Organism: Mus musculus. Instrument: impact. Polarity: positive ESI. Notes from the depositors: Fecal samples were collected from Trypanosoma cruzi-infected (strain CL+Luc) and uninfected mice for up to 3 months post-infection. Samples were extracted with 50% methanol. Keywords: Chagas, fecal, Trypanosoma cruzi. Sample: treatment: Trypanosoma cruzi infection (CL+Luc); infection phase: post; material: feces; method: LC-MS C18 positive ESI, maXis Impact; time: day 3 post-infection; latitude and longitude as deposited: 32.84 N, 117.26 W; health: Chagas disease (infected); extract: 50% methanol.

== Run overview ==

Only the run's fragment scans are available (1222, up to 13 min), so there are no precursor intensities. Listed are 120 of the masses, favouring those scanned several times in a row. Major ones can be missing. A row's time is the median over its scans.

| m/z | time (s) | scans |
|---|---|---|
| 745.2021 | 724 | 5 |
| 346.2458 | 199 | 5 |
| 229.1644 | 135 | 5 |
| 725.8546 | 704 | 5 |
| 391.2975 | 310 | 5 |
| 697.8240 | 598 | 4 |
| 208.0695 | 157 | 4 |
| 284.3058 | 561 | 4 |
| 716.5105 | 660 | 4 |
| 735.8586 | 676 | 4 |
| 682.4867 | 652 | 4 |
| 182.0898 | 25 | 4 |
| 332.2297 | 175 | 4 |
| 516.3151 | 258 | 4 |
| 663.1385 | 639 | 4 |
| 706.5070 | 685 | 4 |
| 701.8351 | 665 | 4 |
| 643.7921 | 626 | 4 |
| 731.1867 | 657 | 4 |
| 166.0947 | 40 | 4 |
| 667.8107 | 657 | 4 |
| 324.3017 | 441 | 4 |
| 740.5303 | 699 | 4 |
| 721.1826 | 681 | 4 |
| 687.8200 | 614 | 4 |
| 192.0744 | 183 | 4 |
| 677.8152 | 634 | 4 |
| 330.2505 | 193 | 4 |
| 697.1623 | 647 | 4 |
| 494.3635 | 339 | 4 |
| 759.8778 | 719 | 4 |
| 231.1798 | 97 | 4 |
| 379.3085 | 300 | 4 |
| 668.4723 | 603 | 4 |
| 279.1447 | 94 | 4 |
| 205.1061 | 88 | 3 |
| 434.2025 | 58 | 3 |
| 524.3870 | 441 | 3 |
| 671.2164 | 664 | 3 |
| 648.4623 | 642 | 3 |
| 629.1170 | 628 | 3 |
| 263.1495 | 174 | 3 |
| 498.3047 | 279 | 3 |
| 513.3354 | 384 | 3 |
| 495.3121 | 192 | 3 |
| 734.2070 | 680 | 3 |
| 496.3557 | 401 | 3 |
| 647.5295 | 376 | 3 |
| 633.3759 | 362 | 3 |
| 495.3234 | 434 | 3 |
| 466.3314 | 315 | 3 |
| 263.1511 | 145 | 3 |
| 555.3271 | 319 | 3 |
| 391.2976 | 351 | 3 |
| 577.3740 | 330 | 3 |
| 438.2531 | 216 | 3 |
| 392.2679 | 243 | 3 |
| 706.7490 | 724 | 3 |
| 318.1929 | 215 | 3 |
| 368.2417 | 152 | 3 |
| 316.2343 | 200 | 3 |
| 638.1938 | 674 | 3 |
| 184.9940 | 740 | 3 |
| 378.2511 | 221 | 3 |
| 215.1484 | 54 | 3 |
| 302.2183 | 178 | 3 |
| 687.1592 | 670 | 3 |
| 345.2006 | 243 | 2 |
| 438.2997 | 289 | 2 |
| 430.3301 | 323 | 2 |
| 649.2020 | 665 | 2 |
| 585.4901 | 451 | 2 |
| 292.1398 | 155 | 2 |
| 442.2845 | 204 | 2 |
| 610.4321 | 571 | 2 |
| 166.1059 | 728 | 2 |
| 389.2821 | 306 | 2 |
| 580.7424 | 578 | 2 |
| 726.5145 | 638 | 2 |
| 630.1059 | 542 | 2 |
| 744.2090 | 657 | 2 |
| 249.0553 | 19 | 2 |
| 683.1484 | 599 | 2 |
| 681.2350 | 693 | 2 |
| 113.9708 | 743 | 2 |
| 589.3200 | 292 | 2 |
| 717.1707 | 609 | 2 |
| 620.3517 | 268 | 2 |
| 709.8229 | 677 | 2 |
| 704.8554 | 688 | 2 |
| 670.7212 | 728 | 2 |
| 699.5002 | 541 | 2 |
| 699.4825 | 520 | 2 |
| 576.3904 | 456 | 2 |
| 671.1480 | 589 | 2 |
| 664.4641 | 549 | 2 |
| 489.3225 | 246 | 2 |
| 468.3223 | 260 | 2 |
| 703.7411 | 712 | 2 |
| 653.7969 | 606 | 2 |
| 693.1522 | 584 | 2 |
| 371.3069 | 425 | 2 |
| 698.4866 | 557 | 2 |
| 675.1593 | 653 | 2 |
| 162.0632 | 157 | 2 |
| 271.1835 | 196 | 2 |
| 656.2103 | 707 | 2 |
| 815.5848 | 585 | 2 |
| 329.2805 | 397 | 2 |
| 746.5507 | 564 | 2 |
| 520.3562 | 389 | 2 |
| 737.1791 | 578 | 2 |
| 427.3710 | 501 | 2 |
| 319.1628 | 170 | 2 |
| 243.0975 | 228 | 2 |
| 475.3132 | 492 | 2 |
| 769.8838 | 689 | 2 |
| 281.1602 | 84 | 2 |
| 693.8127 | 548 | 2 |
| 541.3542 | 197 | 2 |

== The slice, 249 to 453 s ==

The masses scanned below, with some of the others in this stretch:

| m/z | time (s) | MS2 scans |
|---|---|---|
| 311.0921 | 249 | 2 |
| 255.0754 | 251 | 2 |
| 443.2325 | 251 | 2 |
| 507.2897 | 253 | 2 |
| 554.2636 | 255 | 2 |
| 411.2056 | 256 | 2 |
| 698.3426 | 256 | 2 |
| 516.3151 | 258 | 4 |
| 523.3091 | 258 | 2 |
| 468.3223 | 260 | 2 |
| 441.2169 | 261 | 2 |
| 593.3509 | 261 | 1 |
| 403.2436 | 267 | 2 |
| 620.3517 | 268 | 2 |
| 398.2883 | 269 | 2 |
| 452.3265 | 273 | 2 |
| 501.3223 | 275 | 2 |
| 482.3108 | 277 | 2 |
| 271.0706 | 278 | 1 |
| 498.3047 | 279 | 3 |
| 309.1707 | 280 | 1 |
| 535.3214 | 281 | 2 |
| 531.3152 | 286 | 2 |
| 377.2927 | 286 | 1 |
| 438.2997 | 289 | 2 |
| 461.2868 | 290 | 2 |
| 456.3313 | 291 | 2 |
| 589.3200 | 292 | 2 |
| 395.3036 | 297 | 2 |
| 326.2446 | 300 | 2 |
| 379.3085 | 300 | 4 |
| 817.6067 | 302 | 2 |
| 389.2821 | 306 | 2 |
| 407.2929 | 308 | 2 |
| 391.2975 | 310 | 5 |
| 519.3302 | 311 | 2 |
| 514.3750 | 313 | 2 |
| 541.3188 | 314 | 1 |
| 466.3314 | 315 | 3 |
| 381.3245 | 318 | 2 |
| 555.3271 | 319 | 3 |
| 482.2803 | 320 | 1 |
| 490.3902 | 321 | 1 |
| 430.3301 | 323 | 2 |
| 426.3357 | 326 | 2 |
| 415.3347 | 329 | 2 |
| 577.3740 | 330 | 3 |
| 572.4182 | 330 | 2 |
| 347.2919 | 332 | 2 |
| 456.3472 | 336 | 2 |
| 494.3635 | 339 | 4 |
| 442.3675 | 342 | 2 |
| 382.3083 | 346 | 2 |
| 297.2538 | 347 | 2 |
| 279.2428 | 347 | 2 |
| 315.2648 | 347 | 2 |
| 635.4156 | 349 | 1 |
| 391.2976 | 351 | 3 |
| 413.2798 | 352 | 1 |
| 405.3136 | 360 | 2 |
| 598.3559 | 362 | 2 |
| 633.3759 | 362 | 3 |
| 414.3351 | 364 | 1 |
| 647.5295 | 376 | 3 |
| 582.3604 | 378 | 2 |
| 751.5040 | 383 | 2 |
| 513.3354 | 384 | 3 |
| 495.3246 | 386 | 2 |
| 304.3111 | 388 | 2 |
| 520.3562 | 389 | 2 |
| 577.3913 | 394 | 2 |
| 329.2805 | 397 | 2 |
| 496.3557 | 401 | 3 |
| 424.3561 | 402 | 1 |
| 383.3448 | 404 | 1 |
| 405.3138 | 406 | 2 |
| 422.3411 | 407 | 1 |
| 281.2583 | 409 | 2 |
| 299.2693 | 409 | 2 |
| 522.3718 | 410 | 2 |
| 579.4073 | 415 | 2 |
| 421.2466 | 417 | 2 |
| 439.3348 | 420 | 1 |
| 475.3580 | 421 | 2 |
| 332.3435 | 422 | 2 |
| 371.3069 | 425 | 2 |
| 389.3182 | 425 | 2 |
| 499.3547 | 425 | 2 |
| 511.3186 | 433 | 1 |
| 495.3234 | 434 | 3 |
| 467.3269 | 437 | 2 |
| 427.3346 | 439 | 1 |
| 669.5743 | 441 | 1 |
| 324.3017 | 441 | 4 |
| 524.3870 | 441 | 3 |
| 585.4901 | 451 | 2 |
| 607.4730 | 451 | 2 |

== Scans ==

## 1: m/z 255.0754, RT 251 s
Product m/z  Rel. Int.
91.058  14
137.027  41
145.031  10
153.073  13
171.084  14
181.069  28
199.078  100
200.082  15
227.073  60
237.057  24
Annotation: Ranked ion formulas (unconfirmed): C14H11N2O3+ 0.30.

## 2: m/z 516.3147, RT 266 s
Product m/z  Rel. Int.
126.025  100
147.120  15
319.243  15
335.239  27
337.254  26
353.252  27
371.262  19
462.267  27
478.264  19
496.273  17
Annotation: No confident match or formula.

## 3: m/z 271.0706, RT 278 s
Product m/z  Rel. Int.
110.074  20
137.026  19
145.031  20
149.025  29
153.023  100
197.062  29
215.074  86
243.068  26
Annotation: Unassigned.

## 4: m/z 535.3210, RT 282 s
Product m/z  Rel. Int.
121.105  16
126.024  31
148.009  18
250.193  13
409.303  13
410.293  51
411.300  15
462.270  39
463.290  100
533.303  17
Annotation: Ranked ion formulas (unconfirmed): C30H48O6P+ 0.32.

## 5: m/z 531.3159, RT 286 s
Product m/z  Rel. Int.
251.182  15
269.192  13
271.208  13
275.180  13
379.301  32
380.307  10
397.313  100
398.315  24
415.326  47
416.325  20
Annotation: Ion formula probably C27H48O8P+. This scan alone may not settle the call.

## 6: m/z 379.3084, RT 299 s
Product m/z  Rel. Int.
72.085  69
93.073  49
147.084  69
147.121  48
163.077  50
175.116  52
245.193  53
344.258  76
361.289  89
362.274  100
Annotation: Not annotated.

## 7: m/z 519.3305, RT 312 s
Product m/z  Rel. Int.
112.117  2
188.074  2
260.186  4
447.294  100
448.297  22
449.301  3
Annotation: Ranked ion formulas (unconfirmed): C25H47N2O9+ 0.19.

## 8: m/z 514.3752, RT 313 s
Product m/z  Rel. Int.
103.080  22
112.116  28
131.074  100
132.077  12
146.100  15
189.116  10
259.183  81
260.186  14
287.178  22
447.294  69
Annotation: Ion formula probably C28H52NO7+.

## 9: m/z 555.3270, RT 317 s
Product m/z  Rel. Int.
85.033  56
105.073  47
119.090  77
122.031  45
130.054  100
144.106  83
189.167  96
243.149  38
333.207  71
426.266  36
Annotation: No annotation.

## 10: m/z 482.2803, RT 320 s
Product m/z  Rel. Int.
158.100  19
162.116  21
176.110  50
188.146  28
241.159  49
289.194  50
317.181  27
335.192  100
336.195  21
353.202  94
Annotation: No annotation.

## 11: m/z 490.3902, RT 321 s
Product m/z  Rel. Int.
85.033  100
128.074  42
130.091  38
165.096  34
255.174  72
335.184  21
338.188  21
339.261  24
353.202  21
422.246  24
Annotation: Ion formula probably C30H52NO4+.

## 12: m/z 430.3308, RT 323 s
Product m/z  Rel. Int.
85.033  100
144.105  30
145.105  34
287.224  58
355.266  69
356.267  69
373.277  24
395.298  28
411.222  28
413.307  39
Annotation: Precursor loses NH3 to 413.307.

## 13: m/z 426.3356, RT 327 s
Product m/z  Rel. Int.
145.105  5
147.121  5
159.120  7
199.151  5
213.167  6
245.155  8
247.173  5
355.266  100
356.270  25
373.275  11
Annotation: Ranked ion formulas (unconfirmed): C28H44NO2+ 0.11.

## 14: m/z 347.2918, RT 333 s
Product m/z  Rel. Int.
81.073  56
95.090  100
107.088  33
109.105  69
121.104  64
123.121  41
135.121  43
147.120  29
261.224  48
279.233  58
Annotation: No annotation.

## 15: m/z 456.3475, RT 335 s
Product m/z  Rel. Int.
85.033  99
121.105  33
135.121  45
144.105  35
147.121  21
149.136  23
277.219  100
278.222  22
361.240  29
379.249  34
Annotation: Not annotated.

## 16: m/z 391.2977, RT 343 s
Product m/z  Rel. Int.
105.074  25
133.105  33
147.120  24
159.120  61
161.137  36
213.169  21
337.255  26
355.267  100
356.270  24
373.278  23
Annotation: Unknown.

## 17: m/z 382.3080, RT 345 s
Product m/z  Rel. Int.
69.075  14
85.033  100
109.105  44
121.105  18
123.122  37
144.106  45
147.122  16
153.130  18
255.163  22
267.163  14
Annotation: No annotation.

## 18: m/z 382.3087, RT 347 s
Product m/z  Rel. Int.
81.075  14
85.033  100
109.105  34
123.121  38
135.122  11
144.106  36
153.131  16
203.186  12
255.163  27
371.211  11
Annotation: No confident match or formula.

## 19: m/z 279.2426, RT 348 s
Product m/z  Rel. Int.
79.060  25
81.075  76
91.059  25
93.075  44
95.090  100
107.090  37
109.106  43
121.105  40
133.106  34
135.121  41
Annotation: No confident match or formula.

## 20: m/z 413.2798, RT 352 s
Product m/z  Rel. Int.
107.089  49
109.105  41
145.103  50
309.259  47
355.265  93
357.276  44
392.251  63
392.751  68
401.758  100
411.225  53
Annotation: Unknown.

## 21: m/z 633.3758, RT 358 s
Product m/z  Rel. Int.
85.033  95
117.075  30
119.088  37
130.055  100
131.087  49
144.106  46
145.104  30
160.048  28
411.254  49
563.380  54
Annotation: No confident match or formula.

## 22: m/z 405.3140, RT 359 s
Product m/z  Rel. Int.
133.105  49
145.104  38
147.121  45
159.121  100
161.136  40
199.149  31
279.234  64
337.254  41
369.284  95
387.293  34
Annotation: Ion formula probably C27H42NaO+. This ion alone may not settle the call. Some main peaks are unassigned, so the spectrum may be mixed.

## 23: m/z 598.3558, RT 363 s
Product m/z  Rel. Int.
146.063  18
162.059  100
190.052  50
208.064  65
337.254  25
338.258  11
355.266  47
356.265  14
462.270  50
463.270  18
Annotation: Ranked ion formulas (unconfirmed): C28H57NO8PS+ 0.09.

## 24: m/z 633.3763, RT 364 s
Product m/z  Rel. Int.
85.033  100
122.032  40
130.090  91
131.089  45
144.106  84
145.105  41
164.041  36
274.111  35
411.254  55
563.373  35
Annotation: No annotation.

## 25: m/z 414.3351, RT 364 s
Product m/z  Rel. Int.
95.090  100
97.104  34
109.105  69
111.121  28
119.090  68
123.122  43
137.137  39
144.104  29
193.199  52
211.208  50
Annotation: Unknown.

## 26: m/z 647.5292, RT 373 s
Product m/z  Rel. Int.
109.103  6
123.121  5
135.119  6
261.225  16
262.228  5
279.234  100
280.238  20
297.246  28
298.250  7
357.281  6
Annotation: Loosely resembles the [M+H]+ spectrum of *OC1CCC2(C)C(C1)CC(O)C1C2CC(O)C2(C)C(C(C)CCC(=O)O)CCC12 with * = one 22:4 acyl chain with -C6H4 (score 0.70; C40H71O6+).

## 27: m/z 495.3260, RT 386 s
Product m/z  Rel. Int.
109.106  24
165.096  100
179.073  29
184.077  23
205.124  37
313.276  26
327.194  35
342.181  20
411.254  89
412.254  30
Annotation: Unknown.

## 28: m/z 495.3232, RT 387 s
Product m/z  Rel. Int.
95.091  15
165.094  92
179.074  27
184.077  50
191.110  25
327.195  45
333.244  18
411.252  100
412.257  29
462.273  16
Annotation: Ion formula probably C23H48N2O7P+. This ion alone may not settle the call.

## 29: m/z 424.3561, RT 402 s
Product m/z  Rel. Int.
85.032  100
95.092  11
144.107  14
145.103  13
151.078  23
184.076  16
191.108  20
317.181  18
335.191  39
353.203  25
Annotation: Unknown.

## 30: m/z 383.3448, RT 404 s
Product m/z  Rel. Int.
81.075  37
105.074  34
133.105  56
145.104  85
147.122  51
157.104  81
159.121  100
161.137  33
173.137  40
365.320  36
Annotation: Ion formula probably C26H43N2+. This spectrum alone may not be enough to confirm it. Some main peaks are unassigned, so the spectrum may be mixed.

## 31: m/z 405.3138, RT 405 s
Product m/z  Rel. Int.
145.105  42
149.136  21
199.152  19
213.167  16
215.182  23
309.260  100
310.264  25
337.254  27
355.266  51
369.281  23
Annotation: Ion formula probably C27H42NaO+. This ion alone may not settle the call. Some main peaks are unassigned, so the spectrum may be mixed.

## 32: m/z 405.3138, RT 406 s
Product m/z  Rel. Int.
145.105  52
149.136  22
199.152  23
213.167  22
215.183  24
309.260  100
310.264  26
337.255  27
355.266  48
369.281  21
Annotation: Ion formula probably C27H42NaO+. This ion alone may not settle the call. Some main peaks are unassigned, so the spectrum may be mixed.

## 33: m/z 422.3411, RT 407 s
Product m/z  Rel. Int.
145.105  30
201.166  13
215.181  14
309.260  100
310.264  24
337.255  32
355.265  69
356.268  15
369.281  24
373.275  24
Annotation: Ranked ion formulas (unconfirmed): C24H44N3O3+ 0.13.

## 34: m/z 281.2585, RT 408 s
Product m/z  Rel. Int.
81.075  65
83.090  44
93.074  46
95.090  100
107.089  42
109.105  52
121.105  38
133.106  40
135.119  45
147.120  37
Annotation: No annotation.

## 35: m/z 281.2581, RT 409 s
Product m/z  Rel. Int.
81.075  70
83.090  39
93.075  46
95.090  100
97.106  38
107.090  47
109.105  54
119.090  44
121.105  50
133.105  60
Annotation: Unknown.

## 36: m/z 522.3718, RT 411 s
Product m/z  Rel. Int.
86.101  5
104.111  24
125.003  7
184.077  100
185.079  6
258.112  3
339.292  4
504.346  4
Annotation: Ranked ion formulas (unconfirmed): C29H52N3O3S+ 0.11.

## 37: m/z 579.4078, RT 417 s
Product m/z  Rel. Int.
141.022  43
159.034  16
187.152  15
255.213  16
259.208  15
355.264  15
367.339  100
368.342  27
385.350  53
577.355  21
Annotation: Unassigned.

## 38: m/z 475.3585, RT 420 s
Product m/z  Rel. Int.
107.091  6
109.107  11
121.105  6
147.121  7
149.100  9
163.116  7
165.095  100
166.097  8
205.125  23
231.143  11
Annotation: Ranked ion formulas (unconfirmed): C25H51N2O4S+ 0.15.

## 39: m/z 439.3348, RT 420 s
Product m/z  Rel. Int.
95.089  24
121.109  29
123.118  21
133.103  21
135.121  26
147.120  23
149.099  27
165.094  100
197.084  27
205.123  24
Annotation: Unknown.

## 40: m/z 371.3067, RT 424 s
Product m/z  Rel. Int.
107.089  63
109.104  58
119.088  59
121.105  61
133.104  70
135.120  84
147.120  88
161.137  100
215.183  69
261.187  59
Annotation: No annotation.

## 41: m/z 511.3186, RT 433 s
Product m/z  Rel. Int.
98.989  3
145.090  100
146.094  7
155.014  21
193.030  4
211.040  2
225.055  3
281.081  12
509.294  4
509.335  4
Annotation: Ion formula probably C26H49NaO6P+. This ion alone may not settle the call. Some main peaks are unassigned, so the spectrum may be mixed.

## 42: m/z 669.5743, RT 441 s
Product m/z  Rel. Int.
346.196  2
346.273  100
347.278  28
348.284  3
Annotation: Ranked ion formulas (unconfirmed): C40H77O7+ 0.09.

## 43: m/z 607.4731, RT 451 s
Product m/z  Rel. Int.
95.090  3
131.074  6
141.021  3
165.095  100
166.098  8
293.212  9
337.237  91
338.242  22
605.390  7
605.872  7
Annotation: Ion formula probably C38H64NaO4+. This ion alone may not settle the call.

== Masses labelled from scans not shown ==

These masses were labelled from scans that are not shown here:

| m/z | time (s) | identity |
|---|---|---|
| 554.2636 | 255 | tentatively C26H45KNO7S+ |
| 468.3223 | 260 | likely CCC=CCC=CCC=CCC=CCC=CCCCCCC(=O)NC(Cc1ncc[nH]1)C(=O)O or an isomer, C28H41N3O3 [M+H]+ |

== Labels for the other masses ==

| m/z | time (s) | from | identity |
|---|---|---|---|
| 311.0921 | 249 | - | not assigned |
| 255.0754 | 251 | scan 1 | not assigned |
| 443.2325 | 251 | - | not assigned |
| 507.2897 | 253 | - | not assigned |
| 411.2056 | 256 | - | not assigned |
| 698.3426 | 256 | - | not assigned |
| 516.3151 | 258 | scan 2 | not assigned |
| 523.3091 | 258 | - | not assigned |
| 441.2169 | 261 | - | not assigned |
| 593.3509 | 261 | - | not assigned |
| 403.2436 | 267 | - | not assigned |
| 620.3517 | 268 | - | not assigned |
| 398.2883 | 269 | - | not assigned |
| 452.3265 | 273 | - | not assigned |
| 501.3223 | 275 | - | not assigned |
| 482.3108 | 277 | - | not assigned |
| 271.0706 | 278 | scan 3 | not assigned |
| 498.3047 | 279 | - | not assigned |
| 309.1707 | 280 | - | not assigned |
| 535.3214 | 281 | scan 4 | not assigned |
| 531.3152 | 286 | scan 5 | tentatively C27H48O8P+ |
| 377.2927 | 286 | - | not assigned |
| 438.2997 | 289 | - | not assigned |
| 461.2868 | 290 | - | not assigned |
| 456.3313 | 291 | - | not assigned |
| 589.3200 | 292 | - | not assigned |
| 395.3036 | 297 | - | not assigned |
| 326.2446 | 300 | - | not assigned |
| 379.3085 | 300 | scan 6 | not assigned |
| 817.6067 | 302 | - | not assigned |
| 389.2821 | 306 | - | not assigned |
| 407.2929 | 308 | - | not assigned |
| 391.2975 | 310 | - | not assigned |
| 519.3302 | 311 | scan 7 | not assigned |
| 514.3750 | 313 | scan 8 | tentatively C28H52NO7+ |
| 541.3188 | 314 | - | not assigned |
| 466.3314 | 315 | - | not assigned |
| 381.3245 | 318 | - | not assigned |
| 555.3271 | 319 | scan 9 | not assigned |
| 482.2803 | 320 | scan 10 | not assigned |
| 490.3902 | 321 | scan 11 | tentatively C30H52NO4+ |
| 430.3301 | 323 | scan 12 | not assigned |
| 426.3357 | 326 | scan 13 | not assigned |
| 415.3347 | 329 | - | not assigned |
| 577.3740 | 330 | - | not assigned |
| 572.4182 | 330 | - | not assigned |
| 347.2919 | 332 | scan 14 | not assigned |
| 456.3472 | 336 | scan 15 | not assigned |
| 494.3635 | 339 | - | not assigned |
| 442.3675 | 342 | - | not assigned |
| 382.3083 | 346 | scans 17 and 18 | not assigned |
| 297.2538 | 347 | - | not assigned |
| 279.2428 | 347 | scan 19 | not assigned |
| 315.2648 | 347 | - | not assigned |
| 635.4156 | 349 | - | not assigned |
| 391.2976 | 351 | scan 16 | not assigned |
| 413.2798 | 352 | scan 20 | not assigned |
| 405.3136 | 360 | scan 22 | tentatively C27H42NaO+ (the spectrum may be mixed) |
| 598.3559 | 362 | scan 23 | not assigned |
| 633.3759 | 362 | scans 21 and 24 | not assigned |
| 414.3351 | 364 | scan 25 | not assigned |
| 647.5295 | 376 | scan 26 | not assigned |
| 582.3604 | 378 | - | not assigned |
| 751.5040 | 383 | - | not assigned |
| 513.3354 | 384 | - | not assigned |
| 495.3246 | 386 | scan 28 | tentatively C23H48N2O7P+ |
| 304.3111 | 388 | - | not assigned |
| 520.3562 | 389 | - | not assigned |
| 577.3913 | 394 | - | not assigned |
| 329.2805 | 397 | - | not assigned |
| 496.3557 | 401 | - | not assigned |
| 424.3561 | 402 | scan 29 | not assigned |
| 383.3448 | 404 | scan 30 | tentatively C26H43N2+ (the spectrum may be mixed) |
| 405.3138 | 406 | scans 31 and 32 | tentatively C27H42NaO+ (the spectrum may be mixed) |
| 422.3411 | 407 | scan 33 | not assigned |
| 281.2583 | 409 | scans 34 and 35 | not assigned |
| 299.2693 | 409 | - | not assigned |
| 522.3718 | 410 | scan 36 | not assigned |
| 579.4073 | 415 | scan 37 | not assigned |
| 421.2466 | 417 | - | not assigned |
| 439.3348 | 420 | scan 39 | not assigned |
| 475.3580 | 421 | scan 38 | not assigned |
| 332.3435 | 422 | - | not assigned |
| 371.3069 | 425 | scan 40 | not assigned |
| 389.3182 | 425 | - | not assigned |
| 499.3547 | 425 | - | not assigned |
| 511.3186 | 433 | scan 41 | tentatively C26H49NaO6P+ (the spectrum may be mixed) |
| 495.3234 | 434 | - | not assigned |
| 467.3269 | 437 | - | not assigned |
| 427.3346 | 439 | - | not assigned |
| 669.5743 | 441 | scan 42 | not assigned |
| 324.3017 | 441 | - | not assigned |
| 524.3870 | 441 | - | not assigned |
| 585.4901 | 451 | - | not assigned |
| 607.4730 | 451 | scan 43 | tentatively C38H64NaO4+ |